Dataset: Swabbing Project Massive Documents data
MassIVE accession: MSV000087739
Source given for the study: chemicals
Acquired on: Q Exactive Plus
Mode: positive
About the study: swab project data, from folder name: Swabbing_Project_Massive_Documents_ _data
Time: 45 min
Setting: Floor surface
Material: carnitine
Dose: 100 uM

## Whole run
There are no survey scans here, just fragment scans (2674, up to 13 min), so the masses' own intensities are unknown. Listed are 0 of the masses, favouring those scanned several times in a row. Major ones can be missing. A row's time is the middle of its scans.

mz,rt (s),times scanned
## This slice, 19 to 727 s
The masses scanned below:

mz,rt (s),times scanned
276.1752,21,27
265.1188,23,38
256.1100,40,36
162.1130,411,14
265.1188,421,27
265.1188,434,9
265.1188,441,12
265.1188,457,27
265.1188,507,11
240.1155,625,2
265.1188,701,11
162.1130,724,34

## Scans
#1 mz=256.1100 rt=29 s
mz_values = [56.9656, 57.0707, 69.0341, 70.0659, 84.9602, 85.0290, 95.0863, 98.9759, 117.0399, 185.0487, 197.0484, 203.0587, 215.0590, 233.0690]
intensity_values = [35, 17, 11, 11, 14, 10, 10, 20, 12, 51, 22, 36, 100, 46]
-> Best ion formula, uncertain: C14H14N3O2+. The call may need more than this one scan.

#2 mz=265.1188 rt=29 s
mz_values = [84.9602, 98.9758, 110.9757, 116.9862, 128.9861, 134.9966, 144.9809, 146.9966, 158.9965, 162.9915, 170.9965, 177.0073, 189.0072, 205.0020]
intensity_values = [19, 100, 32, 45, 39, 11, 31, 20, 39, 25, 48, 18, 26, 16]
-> Likely calcium adduct ion: CaC7H21N4O4+. Estimated probability 0.87.

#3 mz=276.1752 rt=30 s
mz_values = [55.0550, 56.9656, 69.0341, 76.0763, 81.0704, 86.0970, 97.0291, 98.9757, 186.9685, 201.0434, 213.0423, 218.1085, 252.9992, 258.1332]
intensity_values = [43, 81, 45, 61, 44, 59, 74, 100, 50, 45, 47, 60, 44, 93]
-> Likely inorganic or metal-containing ion. This scan alone may not settle the call. Estimated probability 0.78.

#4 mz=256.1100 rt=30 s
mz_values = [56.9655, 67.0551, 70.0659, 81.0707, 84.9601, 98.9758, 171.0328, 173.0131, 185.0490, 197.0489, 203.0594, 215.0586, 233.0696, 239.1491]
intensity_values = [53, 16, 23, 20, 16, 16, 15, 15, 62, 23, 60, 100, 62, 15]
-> By mass alone: 81.0707 C6H9+, 70.0659 C4H8N+, 67.0551 C5H7+. No confident formula. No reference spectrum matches.

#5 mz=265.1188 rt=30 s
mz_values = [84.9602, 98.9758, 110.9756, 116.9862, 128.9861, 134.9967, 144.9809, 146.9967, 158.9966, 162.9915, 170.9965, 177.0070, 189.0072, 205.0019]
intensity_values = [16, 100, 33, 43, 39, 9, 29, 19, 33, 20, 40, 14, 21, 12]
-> Likely calcium adduct ion: CaC7H21N4O4+. Estimated probability 0.87.

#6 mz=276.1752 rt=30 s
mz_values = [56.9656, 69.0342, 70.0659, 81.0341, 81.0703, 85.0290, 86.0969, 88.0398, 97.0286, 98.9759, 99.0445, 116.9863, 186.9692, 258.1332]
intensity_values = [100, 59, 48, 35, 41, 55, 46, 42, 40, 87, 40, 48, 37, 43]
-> Likely inorganic or metal-containing ion. This scan alone may not settle the call. Estimated probability 0.78.

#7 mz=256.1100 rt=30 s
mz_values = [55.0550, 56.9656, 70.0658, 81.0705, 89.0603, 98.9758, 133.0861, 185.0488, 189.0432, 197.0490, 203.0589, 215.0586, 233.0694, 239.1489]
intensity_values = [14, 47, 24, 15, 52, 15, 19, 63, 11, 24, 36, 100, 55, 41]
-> By mass alone: 89.0603 C4H9O2+, 81.0705 C6H9+, 70.0658 C4H8N+, 55.0550 C4H7+. No confident formula. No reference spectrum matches.

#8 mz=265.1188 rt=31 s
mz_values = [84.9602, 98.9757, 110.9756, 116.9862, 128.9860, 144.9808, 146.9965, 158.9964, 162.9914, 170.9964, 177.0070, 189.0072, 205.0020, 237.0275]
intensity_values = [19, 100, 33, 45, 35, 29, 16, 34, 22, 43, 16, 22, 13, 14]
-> Likely calcium adduct ion: CaC7H21N4O4+. Estimated probability 0.87.

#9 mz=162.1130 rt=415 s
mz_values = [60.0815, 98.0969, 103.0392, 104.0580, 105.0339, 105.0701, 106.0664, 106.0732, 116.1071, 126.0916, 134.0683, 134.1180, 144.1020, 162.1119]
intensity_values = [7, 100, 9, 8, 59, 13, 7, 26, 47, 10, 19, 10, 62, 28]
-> Ion formula C7H16NO3+; adduct and structure open. Estimated probability 1.00. Class: Carboxylic acids and derivatives.
Peak assignments: m/z 60.0815 C3H10N+; m/z 98.0969 C6H12N+ loss of CH2O2 + H2O; m/z 103.0392 C4H7O3+ loss of C3H9N; m/z 116.1071 C6H14NO+ loss of CH2O2; m/z 126.0916 C7H12NO+ loss of 2 H2O; m/z 134.1180 C6H16NO2+ loss of CO; m/z 144.1020 C7H14NO2+ loss of H2O; m/z 162.1119 C7H16NO3+ (precursor)

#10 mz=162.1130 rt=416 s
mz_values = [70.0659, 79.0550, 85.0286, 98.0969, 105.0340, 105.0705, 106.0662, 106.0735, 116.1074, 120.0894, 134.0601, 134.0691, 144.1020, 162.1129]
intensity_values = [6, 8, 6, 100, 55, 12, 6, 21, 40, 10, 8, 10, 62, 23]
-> Ion formula C7H16NO3+; adduct and structure open. Estimated probability 1.00.
Peak assignments: m/z 70.0659 C4H8N+ loss of C3H8O3; m/z 79.0550 C6H7+; m/z 85.0286 C4H5O2+; m/z 98.0969 C6H12N+ loss of CH2O2 + H2O; m/z 116.1074 C6H14NO+ loss of CH2O2; m/z 144.1020 C7H14NO2+ loss of H2O; m/z 162.1129 C7H16NO3+ (precursor)

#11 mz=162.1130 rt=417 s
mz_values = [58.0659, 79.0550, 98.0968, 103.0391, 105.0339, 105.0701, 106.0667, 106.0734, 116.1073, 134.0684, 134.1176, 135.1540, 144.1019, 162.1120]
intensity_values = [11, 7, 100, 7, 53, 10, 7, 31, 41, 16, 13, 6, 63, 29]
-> Ion formula C7H16NO3+; adduct and structure open. Estimated probability 1.00. Class: Carboxylic acids and derivatives.
Peak assignments: m/z 58.0659 C3H8N+; m/z 79.0550 C6H7+; m/z 98.0968 C6H12N+ loss of CH2O2 + H2O; m/z 103.0391 C4H7O3+ loss of C3H9N; m/z 116.1073 C6H14NO+ loss of CH2O2; m/z 134.1176 C6H16NO2+ loss of CO; m/z 144.1019 C7H14NO2+ loss of H2O; m/z 162.1120 C7H16NO3+ (precursor)

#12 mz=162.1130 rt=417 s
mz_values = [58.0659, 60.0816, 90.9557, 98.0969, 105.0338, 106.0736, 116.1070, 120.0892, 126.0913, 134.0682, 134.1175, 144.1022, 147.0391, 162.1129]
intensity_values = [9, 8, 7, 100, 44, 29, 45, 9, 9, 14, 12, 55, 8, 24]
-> Ion formula C7H16NO3+; adduct and structure open. Estimated probability 1.00. Class: Carboxylic acids and derivatives.
Peak assignments: m/z 58.0659 C3H8N+; m/z 60.0816 C3H10N+; m/z 98.0969 C6H12N+ loss of CH2O2 + H2O; m/z 116.1070 C6H14NO+ loss of CH2O2; m/z 126.0913 C7H12NO+ loss of 2 H2O; m/z 134.1175 C6H16NO2+ loss of CO; m/z 144.1022 C7H14NO2+ loss of H2O; m/z 162.1129 C7H16NO3+ (precursor)

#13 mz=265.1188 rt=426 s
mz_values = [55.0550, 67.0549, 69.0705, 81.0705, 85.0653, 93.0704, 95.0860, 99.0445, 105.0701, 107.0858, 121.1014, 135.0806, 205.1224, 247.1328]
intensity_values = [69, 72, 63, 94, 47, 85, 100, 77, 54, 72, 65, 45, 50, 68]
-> Ion formula C13H17N2O4+; adduct and structure open. Estimated probability 0.95.
Peak assignments: m/z 55.0550 C4H7+; m/z 67.0549 C5H7+; m/z 69.0705 C5H9+; m/z 81.0705 C6H9+; m/z 85.0653 C5H9O+; m/z 93.0704 C7H9+; m/z 95.0860 C7H11+; m/z 99.0445 C5H7O2+; m/z 105.0701 C8H9+; m/z 107.0858 C8H11+; m/z 121.1014 C9H13+; m/z 135.0806 C9H11O+

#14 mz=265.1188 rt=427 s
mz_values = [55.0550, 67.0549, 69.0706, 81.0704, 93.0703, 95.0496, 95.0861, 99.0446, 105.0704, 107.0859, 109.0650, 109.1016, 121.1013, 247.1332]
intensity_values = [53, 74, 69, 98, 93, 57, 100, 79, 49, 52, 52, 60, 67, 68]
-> Ion formula C13H17N2O4+; adduct and structure open. Estimated probability 0.95.
Peak assignments: m/z 55.0550 C4H7+; m/z 67.0549 C5H7+; m/z 69.0706 C5H9+; m/z 81.0704 C6H9+; m/z 93.0703 C7H9+; m/z 95.0496 C6H7O+; m/z 95.0861 C7H11+; m/z 99.0446 C5H7O2+; m/z 105.0704 C8H9+; m/z 107.0859 C8H11+; m/z 109.0650 C7H9O+; m/z 109.1016 C8H13+; m/z 121.1013 C9H13+

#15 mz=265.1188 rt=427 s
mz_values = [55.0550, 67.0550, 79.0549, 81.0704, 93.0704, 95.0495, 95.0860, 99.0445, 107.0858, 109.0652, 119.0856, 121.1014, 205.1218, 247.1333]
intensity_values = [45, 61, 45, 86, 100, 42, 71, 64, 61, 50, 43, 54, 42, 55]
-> Ion formula C13H17N2O4+; adduct and structure open. Estimated probability 0.95.
Peak assignments: m/z 55.0550 C4H7+; m/z 67.0550 C5H7+; m/z 79.0549 C6H7+; m/z 81.0704 C6H9+; m/z 93.0704 C7H9+; m/z 95.0495 C6H7O+; m/z 95.0860 C7H11+; m/z 99.0445 C5H7O2+; m/z 107.0858 C8H11+; m/z 109.0652 C7H9O+; m/z 119.0856 C9H11+; m/z 121.1014 C9H13+

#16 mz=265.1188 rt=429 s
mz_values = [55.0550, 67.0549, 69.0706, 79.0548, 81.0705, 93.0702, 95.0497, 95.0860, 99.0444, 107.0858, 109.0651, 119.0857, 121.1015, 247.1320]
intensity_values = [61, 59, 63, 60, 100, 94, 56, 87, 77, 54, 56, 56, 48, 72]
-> Ion formula C13H17N2O4+; adduct and structure open. Estimated probability 0.95.
Peak assignments: m/z 55.0550 C4H7+; m/z 67.0549 C5H7+; m/z 69.0706 C5H9+; m/z 79.0548 C6H7+; m/z 81.0705 C6H9+; m/z 93.0702 C7H9+; m/z 95.0497 C6H7O+; m/z 95.0860 C7H11+; m/z 99.0444 C5H7O2+; m/z 107.0858 C8H11+; m/z 109.0651 C7H9O+; m/z 119.0857 C9H11+; m/z 121.1015 C9H13+

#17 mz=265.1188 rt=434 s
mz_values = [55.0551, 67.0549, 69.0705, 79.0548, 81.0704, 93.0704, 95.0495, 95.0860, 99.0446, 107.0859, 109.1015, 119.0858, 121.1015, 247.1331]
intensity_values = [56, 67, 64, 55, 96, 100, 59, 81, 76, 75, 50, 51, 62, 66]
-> Ion formula C13H17N2O4+; adduct and structure open. Estimated probability 0.95.
Peak assignments: m/z 55.0551 C4H7+; m/z 67.0549 C5H7+; m/z 69.0705 C5H9+; m/z 79.0548 C6H7+; m/z 81.0704 C6H9+; m/z 93.0704 C7H9+; m/z 95.0495 C6H7O+; m/z 95.0860 C7H11+; m/z 99.0446 C5H7O2+; m/z 107.0859 C8H11+; m/z 109.1015 C8H13+; m/z 119.0858 C9H11+; m/z 121.1015 C9H13+

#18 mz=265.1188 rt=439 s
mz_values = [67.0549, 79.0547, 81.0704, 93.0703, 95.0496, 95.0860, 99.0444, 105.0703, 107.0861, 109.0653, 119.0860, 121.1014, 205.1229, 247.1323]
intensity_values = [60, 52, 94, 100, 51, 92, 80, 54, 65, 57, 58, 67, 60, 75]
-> Ion formula C13H17N2O4+; adduct and structure open. Estimated probability 0.95.
Peak assignments: m/z 67.0549 C5H7+; m/z 79.0547 C6H7+; m/z 81.0704 C6H9+; m/z 93.0703 C7H9+; m/z 95.0496 C6H7O+; m/z 95.0860 C7H11+; m/z 99.0444 C5H7O2+; m/z 105.0703 C8H9+; m/z 107.0861 C8H11+; m/z 109.0653 C7H9O+; m/z 119.0860 C9H11+; m/z 121.1014 C9H13+

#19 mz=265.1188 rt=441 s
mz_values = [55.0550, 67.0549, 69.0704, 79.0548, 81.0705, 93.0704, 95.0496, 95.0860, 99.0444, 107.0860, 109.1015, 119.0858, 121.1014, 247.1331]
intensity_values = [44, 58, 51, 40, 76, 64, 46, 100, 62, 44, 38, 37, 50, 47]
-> Ion formula C13H17N2O4+; adduct and structure open. Estimated probability 0.95.
Peak assignments: m/z 55.0550 C4H7+; m/z 67.0549 C5H7+; m/z 69.0704 C5H9+; m/z 79.0548 C6H7+; m/z 81.0705 C6H9+; m/z 93.0704 C7H9+; m/z 95.0496 C6H7O+; m/z 95.0860 C7H11+; m/z 99.0444 C5H7O2+; m/z 107.0860 C8H11+; m/z 109.1015 C8H13+; m/z 119.0858 C9H11+; m/z 121.1014 C9H13+

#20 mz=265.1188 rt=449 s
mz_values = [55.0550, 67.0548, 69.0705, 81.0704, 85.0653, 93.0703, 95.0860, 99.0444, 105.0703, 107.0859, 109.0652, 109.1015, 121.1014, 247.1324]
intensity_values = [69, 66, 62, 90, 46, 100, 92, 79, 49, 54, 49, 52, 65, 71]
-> Ion formula C13H17N2O4+; adduct and structure open. Estimated probability 0.95.
Peak assignments: m/z 55.0550 C4H7+; m/z 67.0548 C5H7+; m/z 69.0705 C5H9+; m/z 81.0704 C6H9+; m/z 85.0653 C5H9O+; m/z 93.0703 C7H9+; m/z 95.0860 C7H11+; m/z 99.0444 C5H7O2+; m/z 105.0703 C8H9+; m/z 107.0859 C8H11+; m/z 109.0652 C7H9O+; m/z 109.1015 C8H13+; m/z 121.1014 C9H13+

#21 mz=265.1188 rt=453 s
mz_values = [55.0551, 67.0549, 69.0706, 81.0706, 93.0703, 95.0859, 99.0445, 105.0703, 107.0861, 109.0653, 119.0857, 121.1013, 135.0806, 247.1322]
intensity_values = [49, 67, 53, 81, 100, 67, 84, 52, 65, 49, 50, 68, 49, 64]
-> Ion formula C13H17N2O4+; adduct and structure open. Estimated probability 0.95.
Peak assignments: m/z 55.0551 C4H7+; m/z 67.0549 C5H7+; m/z 69.0706 C5H9+; m/z 81.0706 C6H9+; m/z 93.0703 C7H9+; m/z 95.0859 C7H11+; m/z 99.0445 C5H7O2+; m/z 105.0703 C8H9+; m/z 107.0861 C8H11+; m/z 109.0653 C7H9O+; m/z 119.0857 C9H11+; m/z 121.1013 C9H13+; m/z 135.0806 C9H11O+

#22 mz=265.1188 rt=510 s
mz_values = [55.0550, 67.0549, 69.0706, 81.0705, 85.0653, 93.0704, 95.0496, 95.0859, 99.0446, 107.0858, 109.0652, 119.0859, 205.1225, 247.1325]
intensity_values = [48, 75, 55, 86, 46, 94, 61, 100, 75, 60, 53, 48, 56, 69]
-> Ion formula C13H17N2O4+; adduct and structure open. Estimated probability 0.95.
Peak assignments: m/z 55.0550 C4H7+; m/z 67.0549 C5H7+; m/z 69.0706 C5H9+; m/z 81.0705 C6H9+; m/z 85.0653 C5H9O+; m/z 93.0704 C7H9+; m/z 95.0496 C6H7O+; m/z 95.0859 C7H11+; m/z 99.0446 C5H7O2+; m/z 107.0858 C8H11+; m/z 109.0652 C7H9O+; m/z 119.0859 C9H11+

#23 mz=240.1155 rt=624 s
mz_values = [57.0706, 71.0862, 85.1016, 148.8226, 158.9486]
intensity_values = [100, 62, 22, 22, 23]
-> Ion formula C13H19ClNO+; adduct and structure open. Estimated probability 0.93.
Peak assignments: m/z 57.0706 C4H9+; m/z 71.0862 C5H11+; m/z 85.1016 C6H13+

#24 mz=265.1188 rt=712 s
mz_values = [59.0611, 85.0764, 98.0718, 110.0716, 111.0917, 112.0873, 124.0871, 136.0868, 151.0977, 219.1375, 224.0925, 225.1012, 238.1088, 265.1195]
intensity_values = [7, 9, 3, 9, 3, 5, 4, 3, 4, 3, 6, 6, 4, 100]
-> Ion C13H17N2O4+; neutral C13H16N2O4, RDBE 7; structure open.
Peak assignments: m/z 59.0611 C2H7N2+; m/z 85.0764 C4H9N2+; m/z 111.0917 C6H11N2+; m/z 224.0925 C11H14NO4+ loss of C2H3N; m/z 225.1012 C11H15NO4+•; m/z 238.1088 C12H16NO4+ loss of HCN; m/z 265.1195 C13H17N2O4+ (precursor)

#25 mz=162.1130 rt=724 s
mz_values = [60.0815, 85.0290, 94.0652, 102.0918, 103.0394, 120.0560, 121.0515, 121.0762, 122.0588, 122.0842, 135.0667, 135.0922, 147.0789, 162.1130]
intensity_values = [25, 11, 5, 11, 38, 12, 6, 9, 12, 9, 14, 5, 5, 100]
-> Ion formula C7H16NO3+; adduct and structure open. Estimated probability 0.99.
Peak assignments: m/z 60.0815 C3H10N+; m/z 85.0290 C4H5O2+; m/z 94.0652 C6H8N+; m/z 102.0918 C5H12NO+ loss of C2H4O2; m/z 103.0394 C4H7O3+ loss of C3H9N; m/z 162.1130 C7H16NO3+ (precursor)

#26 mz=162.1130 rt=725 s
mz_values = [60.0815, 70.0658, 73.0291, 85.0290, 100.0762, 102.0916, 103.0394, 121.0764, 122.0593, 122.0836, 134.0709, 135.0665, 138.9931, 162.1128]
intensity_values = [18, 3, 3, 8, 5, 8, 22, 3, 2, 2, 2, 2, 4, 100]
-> Ion formula C7H16NO3+; adduct and structure open. Estimated probability 1.00.
Peak assignments: m/z 60.0815 C3H10N+; m/z 70.0658 C4H8N+ loss of C3H8O3; m/z 73.0291 C3H5O2+ loss of C4H11NO; m/z 85.0290 C4H5O2+; m/z 100.0762 C5H10NO+ loss of C2H6O2; m/z 102.0916 C5H12NO+ loss of C2H4O2; m/z 103.0394 C4H7O3+ loss of C3H9N; m/z 162.1128 C7H16NO3+ (precursor)

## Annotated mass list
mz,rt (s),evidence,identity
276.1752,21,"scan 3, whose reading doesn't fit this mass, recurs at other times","unassigned (perhaps background, or a peak's tail)"
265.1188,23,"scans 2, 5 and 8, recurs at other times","probably a calcium adduct ion (perhaps background, or a peak's tail)"
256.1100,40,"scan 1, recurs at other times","tentatively C14H14N3O2+ (perhaps background, or a peak's tail)"
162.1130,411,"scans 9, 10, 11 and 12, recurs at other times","C7H16NO3+ (perhaps background, or a peak's tail)"
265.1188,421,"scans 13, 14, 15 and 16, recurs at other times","C13H17N2O4+ (perhaps background, or a peak's tail)"
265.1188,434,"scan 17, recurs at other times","C13H17N2O4+ (perhaps background, or a peak's tail)"
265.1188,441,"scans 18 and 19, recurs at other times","C13H17N2O4+ (perhaps background, or a peak's tail)"
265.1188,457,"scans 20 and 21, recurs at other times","C13H17N2O4+ (perhaps background, or a peak's tail)"
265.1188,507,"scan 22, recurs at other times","C13H17N2O4+ (perhaps background, or a peak's tail)"
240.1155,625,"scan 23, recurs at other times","C13H19ClNO+ (perhaps background, or a peak's tail)"
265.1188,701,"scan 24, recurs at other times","C13H17N2O4+ (perhaps background, or a peak's tail)"
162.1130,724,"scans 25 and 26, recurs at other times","C7H16NO3+ (perhaps background, or a peak's tail)"